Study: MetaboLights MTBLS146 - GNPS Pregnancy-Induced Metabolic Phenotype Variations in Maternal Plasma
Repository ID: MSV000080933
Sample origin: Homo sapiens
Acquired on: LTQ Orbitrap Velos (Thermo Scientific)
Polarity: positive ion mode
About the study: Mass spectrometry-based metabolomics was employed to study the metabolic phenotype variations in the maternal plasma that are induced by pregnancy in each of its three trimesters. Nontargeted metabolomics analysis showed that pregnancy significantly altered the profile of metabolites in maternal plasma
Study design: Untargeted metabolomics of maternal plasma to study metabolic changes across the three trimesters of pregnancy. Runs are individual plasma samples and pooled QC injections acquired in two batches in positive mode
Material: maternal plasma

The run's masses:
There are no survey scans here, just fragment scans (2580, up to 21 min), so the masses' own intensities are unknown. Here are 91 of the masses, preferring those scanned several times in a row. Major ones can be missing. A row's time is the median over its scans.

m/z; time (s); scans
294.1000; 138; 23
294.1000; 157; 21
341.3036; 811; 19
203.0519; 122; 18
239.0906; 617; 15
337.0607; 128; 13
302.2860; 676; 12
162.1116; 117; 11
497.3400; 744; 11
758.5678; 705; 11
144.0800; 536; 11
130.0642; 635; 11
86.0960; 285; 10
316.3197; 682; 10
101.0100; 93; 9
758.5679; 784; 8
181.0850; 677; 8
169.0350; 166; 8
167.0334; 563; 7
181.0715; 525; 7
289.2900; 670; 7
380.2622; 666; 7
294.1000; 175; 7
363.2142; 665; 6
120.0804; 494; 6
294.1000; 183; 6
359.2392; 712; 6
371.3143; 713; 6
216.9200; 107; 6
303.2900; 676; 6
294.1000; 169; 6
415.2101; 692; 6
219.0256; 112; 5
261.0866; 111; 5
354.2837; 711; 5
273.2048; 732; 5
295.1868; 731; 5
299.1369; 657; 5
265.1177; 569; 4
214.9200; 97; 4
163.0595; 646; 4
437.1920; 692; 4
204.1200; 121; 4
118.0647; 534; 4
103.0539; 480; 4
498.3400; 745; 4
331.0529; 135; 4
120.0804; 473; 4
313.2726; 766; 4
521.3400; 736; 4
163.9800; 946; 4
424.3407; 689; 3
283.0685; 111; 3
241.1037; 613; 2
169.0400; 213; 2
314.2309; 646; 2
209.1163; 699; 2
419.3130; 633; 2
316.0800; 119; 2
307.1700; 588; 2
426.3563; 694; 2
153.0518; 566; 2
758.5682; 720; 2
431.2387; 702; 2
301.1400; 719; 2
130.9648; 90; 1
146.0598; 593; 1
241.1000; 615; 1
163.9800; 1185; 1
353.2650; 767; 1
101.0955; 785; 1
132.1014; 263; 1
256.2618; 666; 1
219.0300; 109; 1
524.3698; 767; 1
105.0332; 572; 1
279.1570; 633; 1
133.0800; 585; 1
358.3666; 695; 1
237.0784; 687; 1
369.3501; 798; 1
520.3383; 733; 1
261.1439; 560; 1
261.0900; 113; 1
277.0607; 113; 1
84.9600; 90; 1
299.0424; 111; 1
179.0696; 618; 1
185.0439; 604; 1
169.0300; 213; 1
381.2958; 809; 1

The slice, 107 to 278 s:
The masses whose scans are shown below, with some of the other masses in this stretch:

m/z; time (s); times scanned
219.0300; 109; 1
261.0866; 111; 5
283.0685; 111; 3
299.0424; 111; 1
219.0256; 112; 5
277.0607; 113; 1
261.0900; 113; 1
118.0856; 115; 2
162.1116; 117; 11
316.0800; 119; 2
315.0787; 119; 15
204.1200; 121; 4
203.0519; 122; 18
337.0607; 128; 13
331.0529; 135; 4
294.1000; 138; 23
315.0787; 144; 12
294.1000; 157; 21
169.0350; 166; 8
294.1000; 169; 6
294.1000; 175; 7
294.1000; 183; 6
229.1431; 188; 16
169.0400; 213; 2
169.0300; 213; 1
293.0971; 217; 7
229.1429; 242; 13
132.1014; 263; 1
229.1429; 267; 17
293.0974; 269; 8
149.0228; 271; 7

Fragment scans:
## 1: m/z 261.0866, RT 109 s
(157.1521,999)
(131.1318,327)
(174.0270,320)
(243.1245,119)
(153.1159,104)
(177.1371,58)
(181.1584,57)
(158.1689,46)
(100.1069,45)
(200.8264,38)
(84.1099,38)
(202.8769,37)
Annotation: The ion is C8H18N2NaO4S+. A better scan would help confirm this. Some main peaks are unassigned, so the spectrum may be mixed.

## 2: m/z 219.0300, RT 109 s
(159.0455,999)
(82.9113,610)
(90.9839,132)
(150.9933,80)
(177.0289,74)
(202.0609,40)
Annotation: Likely inorganic or metal-containing ion. A better scan would help confirm this. Estimated probability 0.78.

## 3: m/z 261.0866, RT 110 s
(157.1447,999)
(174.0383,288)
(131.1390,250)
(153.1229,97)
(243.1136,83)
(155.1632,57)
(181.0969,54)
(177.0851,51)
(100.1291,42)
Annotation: The ion is C8H18N2NaO4S+. A better scan would help confirm this. Some main peaks are unassigned, so the spectrum may be mixed.

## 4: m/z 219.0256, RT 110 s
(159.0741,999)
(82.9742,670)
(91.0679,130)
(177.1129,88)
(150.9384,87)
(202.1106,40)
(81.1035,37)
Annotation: Likely inorganic or metal-containing ion. A better scan would help confirm this. Estimated probability 0.77.

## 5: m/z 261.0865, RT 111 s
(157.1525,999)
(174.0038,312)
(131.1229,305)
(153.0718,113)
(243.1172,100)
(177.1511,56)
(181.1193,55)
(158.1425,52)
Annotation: The ion is C8H18N2NaO4S+. A better scan would help confirm this. Some main peaks are unassigned, so the spectrum may be mixed.

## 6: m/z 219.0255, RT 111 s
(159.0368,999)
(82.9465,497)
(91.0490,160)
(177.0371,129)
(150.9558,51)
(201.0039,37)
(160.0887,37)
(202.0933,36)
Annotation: Likely inorganic or metal-containing ion. A better scan would help confirm this. Estimated probability 0.76.

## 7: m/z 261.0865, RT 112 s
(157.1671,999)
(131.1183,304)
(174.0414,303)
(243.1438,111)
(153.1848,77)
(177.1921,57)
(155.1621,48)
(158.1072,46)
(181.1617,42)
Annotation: The ion is C8H18N2NaO4S+. A better scan would help confirm this. Some main peaks are unassigned, so the spectrum may be mixed.

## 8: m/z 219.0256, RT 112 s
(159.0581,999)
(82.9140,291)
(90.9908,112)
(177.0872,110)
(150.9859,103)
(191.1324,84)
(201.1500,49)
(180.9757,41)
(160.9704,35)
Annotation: Likely inorganic or metal-containing ion. A better scan would help confirm this. Estimated probability 0.77.

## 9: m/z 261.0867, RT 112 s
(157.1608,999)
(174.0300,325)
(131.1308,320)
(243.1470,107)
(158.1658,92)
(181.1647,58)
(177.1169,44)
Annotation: The ion is C8H18N2NaO4S+. A better scan would help confirm this. Some main peaks are unassigned, so the spectrum may be mixed.

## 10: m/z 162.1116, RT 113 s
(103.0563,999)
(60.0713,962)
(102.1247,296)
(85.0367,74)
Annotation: Ion formula probably C7H16NO3+. A better scan would help confirm this. Some main peaks are unassigned, so the spectrum may be mixed.

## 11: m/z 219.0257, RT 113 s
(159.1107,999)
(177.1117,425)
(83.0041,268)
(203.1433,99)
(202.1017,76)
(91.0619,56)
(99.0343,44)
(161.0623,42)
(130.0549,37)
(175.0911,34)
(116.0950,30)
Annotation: Likely inorganic or metal-containing ion. A better scan would help confirm this. Estimated probability 0.78.

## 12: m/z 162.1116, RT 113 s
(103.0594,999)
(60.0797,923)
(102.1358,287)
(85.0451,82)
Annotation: The ion is C7H16NO3+. A better scan would help confirm this. Some main peaks are unassigned, so the spectrum may be mixed.

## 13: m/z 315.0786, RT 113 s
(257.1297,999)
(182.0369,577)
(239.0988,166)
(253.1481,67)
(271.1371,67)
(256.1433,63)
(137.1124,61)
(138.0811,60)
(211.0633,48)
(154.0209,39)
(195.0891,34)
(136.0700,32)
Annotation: Ion formula probably C10H16N2NaO8+. A better scan would help confirm this. Some main peaks are unassigned, so the spectrum may be mixed.

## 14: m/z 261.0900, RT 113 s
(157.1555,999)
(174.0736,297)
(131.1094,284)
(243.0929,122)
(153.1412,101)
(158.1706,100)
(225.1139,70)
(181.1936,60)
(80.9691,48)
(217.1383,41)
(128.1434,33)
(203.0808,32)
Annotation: The ion is C8H18N2NaO4S+. A better scan would help confirm this. Some main peaks are unassigned, so the spectrum may be mixed.

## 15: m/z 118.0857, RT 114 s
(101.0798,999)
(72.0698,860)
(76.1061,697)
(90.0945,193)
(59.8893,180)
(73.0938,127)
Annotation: Ion formula probably C5H12NO2+. Some main peaks are unassigned, so the spectrum may be mixed.

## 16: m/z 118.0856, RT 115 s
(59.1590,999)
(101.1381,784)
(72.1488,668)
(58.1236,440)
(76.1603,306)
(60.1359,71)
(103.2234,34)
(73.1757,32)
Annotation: Ion formula probably C5H12NO2+. A better scan would help confirm this. Some main peaks are unassigned, so the spectrum may be mixed.

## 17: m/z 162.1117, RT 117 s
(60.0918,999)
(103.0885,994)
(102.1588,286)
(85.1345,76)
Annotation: The ion is C7H16NO3+. A better scan would help confirm this. Some main peaks are unassigned, so the spectrum may be mixed.

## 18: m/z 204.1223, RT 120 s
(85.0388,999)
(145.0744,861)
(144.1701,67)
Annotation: The ion is C9H18NO4+. A better scan would help confirm this. Some main peaks are unassigned, so the spectrum may be mixed.

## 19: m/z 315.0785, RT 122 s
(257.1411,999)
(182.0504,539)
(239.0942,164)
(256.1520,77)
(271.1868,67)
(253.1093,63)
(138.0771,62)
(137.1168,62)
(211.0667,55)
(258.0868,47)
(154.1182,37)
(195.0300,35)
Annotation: The ion is C10H16N2NaO8+. A better scan would help confirm this. Some main peaks are unassigned, so the spectrum may be mixed.

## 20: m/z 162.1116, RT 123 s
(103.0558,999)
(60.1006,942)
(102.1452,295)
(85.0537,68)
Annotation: Ion formula probably C7H16NO3+. A better scan would help confirm this. Some main peaks are unassigned, so the spectrum may be mixed.

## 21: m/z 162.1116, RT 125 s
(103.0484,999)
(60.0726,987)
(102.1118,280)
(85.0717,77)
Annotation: Ion formula probably C7H16NO3+. A better scan would help confirm this. Some main peaks are unassigned, so the spectrum may be mixed.

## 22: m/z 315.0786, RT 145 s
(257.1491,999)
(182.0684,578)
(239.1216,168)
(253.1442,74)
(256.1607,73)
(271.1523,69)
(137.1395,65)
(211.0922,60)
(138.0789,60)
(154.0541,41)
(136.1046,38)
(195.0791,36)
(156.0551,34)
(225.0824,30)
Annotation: Ion formula probably C10H16N2NaO8+. A better scan would help confirm this. Some main peaks are unassigned, so the spectrum may be mixed.

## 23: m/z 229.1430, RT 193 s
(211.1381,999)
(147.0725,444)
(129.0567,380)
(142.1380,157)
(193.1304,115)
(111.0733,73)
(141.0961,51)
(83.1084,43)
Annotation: Ion formula probably C12H21O4+. A better scan would help confirm this. Some main peaks are unassigned, so the spectrum may be mixed.

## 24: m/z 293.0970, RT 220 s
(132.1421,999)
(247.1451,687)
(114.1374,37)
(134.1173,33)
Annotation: Ion formula probably C10H17N2O8+. This ion alone may not settle the call. Some main peaks are unassigned, so the spectrum may be mixed.

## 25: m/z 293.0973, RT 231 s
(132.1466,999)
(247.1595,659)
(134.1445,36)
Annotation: Ion formula probably C10H17N2O8+. This ion alone may not settle the call. Some main peaks are unassigned, so the spectrum may be mixed.

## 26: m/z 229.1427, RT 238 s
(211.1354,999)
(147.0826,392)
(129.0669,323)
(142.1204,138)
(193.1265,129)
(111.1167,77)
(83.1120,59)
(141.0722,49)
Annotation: Ion formula probably C12H21O4+. A better scan would help confirm this.

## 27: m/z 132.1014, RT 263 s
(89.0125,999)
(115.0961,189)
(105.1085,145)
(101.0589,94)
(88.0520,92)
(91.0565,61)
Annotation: Ion formula probably C6H14NO2+. A better scan would help confirm this. Some main peaks are unassigned, so the spectrum may be mixed.

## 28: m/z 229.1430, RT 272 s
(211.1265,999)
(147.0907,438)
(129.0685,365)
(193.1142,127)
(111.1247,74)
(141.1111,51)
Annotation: Ion formula probably C12H21O4+. A better scan would help confirm this. Some main peaks are unassigned, so the spectrum may be mixed.

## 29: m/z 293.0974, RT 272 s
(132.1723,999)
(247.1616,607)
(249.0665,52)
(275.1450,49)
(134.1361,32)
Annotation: Ion formula probably C10H17N2O8+. This ion alone may not settle the call. Some main peaks are unassigned, so the spectrum may be mixed.

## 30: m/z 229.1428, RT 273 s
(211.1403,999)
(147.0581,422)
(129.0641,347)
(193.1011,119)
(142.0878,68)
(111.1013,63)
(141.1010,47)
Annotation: Ion formula probably C12H21O4+. A better scan would help confirm this. Some main peaks are unassigned, so the spectrum may be mixed.

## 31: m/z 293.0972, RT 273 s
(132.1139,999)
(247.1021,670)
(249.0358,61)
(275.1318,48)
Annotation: [M+H]+ of C10H16N2O8; best candidate, uncertain: EDTA, O=C(O)CN(CCN(CC(=O)O)CC(=O)O)CC(=O)O. This ion alone may not settle the call. Estimated probability 0.64.

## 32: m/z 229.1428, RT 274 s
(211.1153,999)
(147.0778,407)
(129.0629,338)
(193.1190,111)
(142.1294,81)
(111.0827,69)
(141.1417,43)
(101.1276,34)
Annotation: Ion formula probably C12H21O4+. A better scan would help confirm this. Some main peaks are unassigned, so the spectrum may be mixed.

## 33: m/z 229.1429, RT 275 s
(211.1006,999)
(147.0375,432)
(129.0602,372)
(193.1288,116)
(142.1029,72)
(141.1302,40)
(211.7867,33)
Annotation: Ion formula probably C12H21O4+. A better scan would help confirm this. Some main peaks are unassigned, so the spectrum may be mixed.

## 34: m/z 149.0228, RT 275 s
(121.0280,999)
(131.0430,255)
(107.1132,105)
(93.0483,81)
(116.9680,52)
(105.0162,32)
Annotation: Neutral losses: CO to 121.0280. Ion formula probably C8H5O3+. A better scan would help confirm this. Estimated probability 0.88.

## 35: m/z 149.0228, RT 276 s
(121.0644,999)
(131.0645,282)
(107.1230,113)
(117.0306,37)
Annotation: Ion formula probably C8H5O3+. A better scan would help confirm this. Some main peaks are unassigned, so the spectrum may be mixed.

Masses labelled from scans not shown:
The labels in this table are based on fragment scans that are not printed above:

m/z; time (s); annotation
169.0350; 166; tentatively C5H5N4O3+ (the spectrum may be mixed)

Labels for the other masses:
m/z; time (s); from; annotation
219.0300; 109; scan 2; probably an inorganic or metal-containing ion
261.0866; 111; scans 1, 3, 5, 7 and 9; probably C8H18N2NaO4S+ (the spectrum may be mixed)
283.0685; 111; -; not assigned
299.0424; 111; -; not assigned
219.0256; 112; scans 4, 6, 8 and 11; probably an inorganic or metal-containing ion
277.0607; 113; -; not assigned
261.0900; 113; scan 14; probably C8H18N2NaO4S+ (the spectrum may be mixed)
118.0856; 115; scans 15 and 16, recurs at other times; tentatively C5H12NO2+ (the spectrum may be mixed) (perhaps background, or a peak's tail)
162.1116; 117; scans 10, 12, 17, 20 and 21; tentatively C7H16NO3+ (the spectrum may be mixed)
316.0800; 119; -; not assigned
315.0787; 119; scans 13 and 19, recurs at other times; tentatively C10H16N2NaO8+ (the spectrum may be mixed) (perhaps background, or a peak's tail)
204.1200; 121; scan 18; probably C9H18NO4+ (the spectrum may be mixed)
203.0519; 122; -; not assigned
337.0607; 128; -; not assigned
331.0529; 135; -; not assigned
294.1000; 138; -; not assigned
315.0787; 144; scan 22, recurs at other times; tentatively C10H16N2NaO8+ (the spectrum may be mixed) (perhaps background, or a peak's tail)
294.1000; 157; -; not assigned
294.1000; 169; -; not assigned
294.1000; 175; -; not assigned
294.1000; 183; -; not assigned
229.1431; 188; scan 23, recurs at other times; tentatively C12H21O4+ (the spectrum may be mixed) (perhaps background, or a peak's tail)
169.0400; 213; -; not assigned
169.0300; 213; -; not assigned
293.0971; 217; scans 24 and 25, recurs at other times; tentatively C10H17N2O8+ (the spectrum may be mixed) (perhaps background, or a peak's tail)
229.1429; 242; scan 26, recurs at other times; tentatively C12H21O4+ (perhaps background, or a peak's tail)
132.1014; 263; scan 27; tentatively C6H14NO2+ (the spectrum may be mixed)
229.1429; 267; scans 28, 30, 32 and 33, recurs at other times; tentatively C12H21O4+ (the spectrum may be mixed) (perhaps background, or a peak's tail)
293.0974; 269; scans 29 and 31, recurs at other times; tentatively EDTA, C10H16N2O8 [M+H]+, usually a lab contaminant (perhaps background, or a peak's tail)
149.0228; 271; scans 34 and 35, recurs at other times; tentatively C8H5O3+ (perhaps background, or a peak's tail)